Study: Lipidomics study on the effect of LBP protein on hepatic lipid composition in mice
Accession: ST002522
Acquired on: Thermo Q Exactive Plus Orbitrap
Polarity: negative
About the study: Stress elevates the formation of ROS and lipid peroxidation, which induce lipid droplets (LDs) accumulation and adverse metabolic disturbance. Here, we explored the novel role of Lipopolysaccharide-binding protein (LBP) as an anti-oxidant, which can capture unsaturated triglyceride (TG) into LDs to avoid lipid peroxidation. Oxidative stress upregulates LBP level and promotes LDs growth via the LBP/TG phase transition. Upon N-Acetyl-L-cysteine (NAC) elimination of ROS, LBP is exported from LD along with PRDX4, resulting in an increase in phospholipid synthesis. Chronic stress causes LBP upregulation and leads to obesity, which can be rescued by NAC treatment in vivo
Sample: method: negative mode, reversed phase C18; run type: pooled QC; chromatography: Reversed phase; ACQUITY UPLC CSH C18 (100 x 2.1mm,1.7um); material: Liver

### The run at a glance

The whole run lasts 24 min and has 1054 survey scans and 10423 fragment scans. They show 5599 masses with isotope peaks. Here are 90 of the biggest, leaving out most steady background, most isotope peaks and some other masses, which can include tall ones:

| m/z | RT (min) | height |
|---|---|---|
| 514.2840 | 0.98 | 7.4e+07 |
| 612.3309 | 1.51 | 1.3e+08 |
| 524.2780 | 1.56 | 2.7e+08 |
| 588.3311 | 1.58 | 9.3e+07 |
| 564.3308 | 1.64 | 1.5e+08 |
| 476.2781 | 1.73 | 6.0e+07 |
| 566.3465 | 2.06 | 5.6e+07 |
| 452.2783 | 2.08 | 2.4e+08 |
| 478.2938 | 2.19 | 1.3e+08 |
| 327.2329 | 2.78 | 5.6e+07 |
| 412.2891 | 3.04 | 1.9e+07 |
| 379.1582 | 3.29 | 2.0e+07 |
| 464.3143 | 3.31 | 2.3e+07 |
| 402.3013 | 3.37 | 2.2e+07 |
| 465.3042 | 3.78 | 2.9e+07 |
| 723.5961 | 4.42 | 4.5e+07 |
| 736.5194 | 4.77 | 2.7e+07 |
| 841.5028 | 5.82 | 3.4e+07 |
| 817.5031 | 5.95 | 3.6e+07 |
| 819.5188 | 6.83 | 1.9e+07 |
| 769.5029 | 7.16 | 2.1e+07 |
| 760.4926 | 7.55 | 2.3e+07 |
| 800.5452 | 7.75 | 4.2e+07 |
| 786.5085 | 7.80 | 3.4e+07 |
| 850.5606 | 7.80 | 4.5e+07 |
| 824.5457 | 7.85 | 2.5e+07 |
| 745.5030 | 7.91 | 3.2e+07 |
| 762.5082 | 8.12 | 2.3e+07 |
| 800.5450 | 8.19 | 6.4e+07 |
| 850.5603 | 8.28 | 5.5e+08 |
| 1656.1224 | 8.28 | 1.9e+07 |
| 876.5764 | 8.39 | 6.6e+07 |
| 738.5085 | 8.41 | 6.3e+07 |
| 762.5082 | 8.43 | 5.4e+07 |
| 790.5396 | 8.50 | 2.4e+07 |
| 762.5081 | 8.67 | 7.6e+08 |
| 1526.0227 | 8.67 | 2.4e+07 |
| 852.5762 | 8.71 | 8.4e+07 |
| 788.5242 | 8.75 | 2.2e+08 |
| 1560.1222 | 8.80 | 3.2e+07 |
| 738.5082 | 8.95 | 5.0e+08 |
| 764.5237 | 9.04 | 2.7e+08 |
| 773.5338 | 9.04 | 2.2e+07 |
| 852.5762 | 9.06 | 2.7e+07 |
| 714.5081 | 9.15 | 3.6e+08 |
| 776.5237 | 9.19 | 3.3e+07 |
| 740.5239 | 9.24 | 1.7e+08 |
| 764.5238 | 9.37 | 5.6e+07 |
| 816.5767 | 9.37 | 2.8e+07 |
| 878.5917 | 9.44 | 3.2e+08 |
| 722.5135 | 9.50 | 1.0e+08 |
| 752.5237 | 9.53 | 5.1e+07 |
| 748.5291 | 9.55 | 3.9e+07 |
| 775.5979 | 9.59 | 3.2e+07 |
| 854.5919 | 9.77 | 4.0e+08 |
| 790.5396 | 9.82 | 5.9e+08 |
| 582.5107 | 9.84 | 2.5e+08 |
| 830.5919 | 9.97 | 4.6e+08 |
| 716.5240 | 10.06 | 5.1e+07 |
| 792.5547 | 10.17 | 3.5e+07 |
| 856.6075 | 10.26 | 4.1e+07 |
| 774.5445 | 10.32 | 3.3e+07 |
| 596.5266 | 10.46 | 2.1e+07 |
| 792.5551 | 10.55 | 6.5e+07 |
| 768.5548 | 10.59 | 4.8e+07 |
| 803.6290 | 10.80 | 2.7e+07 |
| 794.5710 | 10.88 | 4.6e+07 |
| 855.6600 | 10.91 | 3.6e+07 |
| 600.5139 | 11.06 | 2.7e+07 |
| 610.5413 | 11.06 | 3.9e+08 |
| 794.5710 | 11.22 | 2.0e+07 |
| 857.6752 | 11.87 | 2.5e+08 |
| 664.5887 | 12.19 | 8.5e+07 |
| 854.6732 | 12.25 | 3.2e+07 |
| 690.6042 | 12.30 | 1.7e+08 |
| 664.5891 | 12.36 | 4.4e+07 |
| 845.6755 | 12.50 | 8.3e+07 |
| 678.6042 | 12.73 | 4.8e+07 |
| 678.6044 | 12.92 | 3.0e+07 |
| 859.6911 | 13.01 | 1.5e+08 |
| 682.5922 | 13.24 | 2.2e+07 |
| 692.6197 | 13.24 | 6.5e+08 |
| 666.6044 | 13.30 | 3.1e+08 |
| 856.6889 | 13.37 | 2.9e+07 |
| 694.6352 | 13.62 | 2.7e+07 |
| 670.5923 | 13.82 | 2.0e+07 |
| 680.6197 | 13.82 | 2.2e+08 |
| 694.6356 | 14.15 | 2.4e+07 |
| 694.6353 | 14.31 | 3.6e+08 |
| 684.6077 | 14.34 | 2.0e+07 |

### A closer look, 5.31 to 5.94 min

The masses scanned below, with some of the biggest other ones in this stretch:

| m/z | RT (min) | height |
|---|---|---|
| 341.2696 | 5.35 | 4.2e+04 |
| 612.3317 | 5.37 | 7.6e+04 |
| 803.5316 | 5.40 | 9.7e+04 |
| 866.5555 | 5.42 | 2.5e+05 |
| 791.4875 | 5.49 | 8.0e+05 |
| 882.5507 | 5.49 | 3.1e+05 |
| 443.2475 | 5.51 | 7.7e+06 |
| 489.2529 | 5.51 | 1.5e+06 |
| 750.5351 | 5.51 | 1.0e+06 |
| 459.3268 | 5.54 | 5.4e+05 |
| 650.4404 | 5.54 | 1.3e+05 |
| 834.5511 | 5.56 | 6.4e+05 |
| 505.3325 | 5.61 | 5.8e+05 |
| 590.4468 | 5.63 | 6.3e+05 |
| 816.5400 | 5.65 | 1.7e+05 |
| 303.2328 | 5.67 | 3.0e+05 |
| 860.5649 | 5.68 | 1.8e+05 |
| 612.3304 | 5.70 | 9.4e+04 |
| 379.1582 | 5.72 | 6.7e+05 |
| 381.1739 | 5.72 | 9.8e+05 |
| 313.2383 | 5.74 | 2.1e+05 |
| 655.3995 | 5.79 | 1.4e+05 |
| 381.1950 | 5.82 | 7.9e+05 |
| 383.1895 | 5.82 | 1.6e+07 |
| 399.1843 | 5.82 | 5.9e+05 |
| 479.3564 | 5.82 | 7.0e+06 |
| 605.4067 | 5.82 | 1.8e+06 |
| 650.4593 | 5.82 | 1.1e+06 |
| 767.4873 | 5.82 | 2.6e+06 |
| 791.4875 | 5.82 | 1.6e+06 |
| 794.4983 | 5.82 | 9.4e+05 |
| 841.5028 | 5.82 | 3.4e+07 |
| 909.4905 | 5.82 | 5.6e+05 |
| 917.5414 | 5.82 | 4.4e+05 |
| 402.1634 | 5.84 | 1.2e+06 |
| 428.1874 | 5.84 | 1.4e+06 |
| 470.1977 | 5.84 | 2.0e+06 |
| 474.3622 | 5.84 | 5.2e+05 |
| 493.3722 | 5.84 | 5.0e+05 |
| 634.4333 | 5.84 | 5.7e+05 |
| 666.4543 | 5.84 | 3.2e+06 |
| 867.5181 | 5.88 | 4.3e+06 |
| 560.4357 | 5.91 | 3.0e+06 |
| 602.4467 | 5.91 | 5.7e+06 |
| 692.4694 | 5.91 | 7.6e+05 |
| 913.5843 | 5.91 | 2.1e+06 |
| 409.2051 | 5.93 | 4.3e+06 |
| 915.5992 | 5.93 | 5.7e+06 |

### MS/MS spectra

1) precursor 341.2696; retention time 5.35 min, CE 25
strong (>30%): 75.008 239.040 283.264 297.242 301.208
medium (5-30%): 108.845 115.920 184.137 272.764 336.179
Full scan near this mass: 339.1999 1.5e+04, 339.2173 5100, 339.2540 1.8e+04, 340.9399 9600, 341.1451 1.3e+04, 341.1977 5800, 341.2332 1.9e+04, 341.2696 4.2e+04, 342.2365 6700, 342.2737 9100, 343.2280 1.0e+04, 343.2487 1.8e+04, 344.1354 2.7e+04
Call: Ion formula probably C20H37O4-. The spectrum may be mixed.

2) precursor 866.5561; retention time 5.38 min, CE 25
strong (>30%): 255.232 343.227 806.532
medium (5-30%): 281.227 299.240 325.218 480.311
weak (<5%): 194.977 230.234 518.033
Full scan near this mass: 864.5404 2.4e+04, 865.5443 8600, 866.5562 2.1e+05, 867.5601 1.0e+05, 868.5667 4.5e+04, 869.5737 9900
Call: Lipid PC 38:6;O (C46H80NO9P, [M+HCOO]-); chains and positions are not fixed.
Annotated peaks:
255.232 C16H31O2-
281.227 C21H29-
325.218 C22H29O2-
343.227 C22H31O3-
480.311 C30H42NO4-
806.532 C45H77NO9P-

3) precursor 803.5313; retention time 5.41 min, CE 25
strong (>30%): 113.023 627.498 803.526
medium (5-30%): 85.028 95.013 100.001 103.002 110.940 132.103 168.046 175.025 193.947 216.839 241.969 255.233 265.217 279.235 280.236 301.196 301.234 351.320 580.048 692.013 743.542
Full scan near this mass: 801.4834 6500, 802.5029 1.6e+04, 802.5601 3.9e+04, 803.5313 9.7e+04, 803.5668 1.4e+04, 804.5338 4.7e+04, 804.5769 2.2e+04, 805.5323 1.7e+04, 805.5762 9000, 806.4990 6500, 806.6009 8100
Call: Neutral losses: C6H8O6 to 627.498.

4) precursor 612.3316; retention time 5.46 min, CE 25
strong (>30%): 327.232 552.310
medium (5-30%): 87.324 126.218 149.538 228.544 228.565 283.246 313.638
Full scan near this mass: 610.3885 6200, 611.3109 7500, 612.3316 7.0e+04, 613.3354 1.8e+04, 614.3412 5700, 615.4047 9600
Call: Likely the lipid LPC 22:6 (C30H50NO7P, [M+HCOO]-).
Annotated peaks:
327.232 C22H31O2-
552.310 C29H47NO7P-

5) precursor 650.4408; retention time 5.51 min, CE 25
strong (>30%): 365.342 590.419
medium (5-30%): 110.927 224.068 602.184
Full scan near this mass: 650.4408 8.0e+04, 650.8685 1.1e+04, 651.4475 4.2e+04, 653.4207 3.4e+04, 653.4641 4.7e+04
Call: [M+HCOO]- of LPC 24:1, C32H64NO7P (rule-based lipid annotation).
Annotated peaks:
365.342 C24H45O2-
590.419 C31H61NO7P-

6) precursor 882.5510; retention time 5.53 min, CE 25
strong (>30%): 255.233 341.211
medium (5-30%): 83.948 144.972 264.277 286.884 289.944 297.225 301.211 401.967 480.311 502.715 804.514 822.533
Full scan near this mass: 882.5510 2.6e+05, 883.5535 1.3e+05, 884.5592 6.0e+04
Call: Lipid PC 38:6;O2 (C46H80NO10P, [M+HCOO]-); chains and positions are not fixed.
Annotated peaks:
255.233 C16H31O2-
341.211 C22H29O3-
480.311 C30H42NO4-
804.514 C42H77O12P-•

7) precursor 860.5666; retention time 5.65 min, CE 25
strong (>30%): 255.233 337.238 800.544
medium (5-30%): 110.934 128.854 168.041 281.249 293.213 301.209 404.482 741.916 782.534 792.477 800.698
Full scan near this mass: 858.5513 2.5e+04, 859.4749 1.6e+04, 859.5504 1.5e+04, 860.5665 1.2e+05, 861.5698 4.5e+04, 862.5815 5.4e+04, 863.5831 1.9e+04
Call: C45H83NO12P-; most likely C44H82NO10P as [M+HCOO]-. No structure assigned.
Annotated peaks:
255.233 C16H31O2-
281.249 C18H33O2-
293.213 C18H29O3-
337.238 C20H33O4-
782.534 C43H77NO9P-
800.544 C43H79NO10P-

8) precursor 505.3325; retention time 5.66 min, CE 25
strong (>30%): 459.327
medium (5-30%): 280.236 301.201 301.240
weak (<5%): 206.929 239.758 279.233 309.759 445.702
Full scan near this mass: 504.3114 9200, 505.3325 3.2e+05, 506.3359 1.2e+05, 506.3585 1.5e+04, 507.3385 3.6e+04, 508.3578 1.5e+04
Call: Ion formula C33H45O4-; adduct and structure open.
Annotated peaks:
279.233 C18H31O2-
459.327 C32H43O2-

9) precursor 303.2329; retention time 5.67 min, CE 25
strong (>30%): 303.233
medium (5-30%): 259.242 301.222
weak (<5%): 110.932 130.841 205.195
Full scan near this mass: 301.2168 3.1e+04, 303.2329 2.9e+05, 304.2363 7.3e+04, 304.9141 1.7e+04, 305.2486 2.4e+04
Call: Ion formula C20H31O2-; adduct and structure open. Possibly formed in the source.
Annotated peaks:
205.195 C15H25-
259.242 C19H31-
303.233 C20H31O2- precursor

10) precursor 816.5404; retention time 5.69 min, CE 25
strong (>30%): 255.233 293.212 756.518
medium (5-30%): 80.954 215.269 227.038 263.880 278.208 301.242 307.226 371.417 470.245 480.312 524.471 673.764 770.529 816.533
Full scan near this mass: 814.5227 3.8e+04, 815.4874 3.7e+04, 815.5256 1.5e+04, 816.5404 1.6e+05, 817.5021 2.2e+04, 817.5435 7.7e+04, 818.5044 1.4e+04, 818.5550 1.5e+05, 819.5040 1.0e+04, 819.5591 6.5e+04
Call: C43H79NO11P-; most likely C42H78NO9P as [M+HCOO]-. No structure assigned.
Annotated peaks:
255.233 C16H31O2-
293.212 C18H29O3-
756.518 C41H75NO9P-
816.533 C43H79NO11P- precursor

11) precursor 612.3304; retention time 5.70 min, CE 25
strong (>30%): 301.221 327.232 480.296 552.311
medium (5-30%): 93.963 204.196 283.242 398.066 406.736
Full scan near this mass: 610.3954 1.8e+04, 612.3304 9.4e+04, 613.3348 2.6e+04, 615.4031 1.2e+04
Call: LPC 22:6, C30H50NO7P, [M+HCOO]-; lysophosphatidylcholine by its class-specific fragments.
Annotated peaks:
204.196 C11H26NO2-

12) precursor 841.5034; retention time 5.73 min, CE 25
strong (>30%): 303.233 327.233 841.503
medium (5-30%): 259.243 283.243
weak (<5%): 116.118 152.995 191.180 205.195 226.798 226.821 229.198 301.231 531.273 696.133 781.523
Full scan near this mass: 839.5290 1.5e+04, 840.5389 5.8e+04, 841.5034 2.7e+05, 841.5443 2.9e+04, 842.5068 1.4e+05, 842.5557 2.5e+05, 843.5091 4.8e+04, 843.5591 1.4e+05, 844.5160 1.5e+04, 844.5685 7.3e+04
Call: [M-H]- of PG 20:4_22:6, C48H75O10P (rule-based lipid annotation). Chain lengths come from the fragments; sn-positions and double-bond positions are open.
Annotated peaks:
152.995 C3H6O5P-
259.243 C19H31-
283.243 C21H31-
303.233 C20H31O2-
327.233 C22H31O2-
841.503 C48H74O10P- precursor

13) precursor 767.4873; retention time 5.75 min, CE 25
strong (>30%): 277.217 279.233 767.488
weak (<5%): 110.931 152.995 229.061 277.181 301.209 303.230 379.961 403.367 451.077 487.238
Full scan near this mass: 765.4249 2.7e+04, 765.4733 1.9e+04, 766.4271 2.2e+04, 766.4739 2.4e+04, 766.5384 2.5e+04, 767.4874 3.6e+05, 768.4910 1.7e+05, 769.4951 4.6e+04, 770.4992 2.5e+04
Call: phosphatidylglycerol (or its isomer BMP); PG 18:2_18:3; C42H73O10P; [M-H]-.
Annotated peaks:
277.217 C18H29O2-
279.233 C18H31O2-
767.488 C42H72O10P- precursor

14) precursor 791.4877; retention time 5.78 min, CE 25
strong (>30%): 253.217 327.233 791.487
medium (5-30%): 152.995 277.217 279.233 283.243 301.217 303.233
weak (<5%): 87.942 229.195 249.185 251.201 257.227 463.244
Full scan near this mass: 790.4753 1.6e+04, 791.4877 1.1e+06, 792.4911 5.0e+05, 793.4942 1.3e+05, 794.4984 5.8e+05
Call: PG 16:1_22:6, C44H73O10P, [M-H]-; phosphatidylglycerol (or its isomer BMP) by its class-specific fragments.
Annotated peaks:
152.995 C3H6O5P-
253.217 C16H29O2-
277.217 C18H29O2-
279.233 C18H31O2-
283.243 C21H31-
301.217 C20H29O2-
303.233 C20H31O2-
327.233 C22H31O2-
791.487 C44H72O10P- precursor

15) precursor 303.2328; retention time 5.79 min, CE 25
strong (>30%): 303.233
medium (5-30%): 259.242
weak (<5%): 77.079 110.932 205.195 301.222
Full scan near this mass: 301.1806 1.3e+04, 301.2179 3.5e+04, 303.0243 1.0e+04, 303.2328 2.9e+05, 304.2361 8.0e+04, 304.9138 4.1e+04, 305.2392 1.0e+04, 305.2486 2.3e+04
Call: Ion formula C20H31O2-; adduct and structure open. Possibly formed in the source.
Annotated peaks:
205.195 C15H25-
259.242 C19H31-
303.233 C20H31O2- precursor

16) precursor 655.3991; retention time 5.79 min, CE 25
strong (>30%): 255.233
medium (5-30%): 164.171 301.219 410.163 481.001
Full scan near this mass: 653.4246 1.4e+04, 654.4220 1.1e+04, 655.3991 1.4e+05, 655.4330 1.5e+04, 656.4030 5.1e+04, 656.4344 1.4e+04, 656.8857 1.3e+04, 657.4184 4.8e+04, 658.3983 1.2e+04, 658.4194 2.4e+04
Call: Ion formula probably C36H60ClO8-. This ion alone may not settle the call.

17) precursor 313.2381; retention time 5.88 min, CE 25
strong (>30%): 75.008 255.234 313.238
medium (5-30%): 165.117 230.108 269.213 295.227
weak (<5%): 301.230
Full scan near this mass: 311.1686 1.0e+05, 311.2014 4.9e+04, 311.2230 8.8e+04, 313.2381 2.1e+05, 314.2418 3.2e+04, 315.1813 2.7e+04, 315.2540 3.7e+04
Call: C18H33O4-; most likely C18H34O4 as [M-H]-. No structure assigned.

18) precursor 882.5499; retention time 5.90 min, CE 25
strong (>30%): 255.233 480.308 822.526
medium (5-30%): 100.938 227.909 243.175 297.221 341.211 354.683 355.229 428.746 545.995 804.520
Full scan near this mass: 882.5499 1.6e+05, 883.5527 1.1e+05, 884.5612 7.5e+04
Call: C47H81NO12P-; most likely C46H80NO10P as [M+HCOO]-. No structure assigned. Class: Glycerophospholipids.
Annotated peaks:
243.175 C17H23O-
255.233 C16H31O2-
480.308 C27H44O7-•

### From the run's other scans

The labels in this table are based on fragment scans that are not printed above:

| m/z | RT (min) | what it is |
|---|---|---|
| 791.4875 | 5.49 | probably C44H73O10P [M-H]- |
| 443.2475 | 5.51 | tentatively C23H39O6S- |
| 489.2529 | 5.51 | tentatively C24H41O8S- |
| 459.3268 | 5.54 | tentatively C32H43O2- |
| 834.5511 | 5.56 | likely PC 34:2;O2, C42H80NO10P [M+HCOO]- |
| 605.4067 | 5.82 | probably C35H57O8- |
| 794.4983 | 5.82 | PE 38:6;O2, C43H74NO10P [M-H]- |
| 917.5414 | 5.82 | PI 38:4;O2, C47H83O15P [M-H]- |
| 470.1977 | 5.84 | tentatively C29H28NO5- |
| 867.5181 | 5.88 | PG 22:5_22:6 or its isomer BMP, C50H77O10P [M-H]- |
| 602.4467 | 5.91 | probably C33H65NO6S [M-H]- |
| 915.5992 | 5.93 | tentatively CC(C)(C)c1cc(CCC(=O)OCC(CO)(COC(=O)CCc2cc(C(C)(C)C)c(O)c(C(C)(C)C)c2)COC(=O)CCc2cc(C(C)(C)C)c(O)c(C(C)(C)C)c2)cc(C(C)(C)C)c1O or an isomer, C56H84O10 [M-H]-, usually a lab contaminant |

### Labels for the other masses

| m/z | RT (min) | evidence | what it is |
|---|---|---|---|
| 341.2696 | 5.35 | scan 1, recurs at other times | tentatively C20H37O4- (the spectrum may be mixed) (perhaps background, or a peak's tail) |
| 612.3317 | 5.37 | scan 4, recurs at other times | likely LPC 22:6, C30H50NO7P [M+HCOO]- (perhaps background, or a peak's tail) |
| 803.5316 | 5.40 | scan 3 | not assigned |
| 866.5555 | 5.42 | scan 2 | PC 38:6;O, C46H80NO9P [M+HCOO]- |
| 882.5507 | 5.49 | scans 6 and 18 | PC 38:6;O2, C46H80NO10P [M+HCOO]- |
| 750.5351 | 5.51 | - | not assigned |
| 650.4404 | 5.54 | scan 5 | LPC 24:1, C32H64NO7P [M+HCOO]- |
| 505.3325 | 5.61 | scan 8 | C33H45O4- |
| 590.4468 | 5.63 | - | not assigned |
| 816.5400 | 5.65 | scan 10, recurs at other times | probably C42H78NO9P [M+HCOO]- (perhaps background, or a peak's tail) |
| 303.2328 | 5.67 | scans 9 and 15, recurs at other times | C20H31O2- (perhaps background, or a peak's tail) |
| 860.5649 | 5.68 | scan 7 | probably C44H82NO10P [M+HCOO]- |
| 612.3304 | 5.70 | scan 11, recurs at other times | LPC 22:6, C30H50NO7P [M+HCOO]- (perhaps background, or a peak's tail) |
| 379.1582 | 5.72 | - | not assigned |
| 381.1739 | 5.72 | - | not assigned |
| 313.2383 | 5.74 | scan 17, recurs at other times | probably C18H34O4 [M-H]- (perhaps background, or a peak's tail) |
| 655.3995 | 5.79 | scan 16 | tentatively C36H60ClO8- |
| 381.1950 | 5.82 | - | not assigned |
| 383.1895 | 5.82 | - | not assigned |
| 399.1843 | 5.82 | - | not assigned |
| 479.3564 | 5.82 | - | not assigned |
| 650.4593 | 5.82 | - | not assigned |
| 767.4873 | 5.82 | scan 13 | PG 18:2_18:3 or its isomer BMP, C42H73O10P [M-H]- |
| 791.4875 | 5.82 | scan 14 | PG 16:1_22:6 or its isomer BMP, C44H73O10P [M-H]- |
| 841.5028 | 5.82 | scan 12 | PG 20:4_22:6 or its isomer BMP, C48H75O10P [M-H]- |
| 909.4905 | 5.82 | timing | probably [M-H+HCOONa]- of the molecule that gives 841.5028 (PG 20:4_22:6 or its isomer BMP) |
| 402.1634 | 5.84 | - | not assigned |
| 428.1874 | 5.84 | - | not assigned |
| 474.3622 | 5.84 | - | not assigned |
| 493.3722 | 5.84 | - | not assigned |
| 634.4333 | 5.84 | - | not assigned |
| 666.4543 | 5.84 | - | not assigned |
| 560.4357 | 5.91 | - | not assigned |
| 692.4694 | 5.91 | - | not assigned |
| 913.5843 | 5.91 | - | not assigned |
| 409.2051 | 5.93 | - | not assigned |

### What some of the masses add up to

- At 5.82 min, 2 masses probably come from one molecule, PG 20:4_22:6 or its isomer BMP (C48H75O10P): 841.5028 [M-H]- and 909.4905 [M-H+HCOONa]-.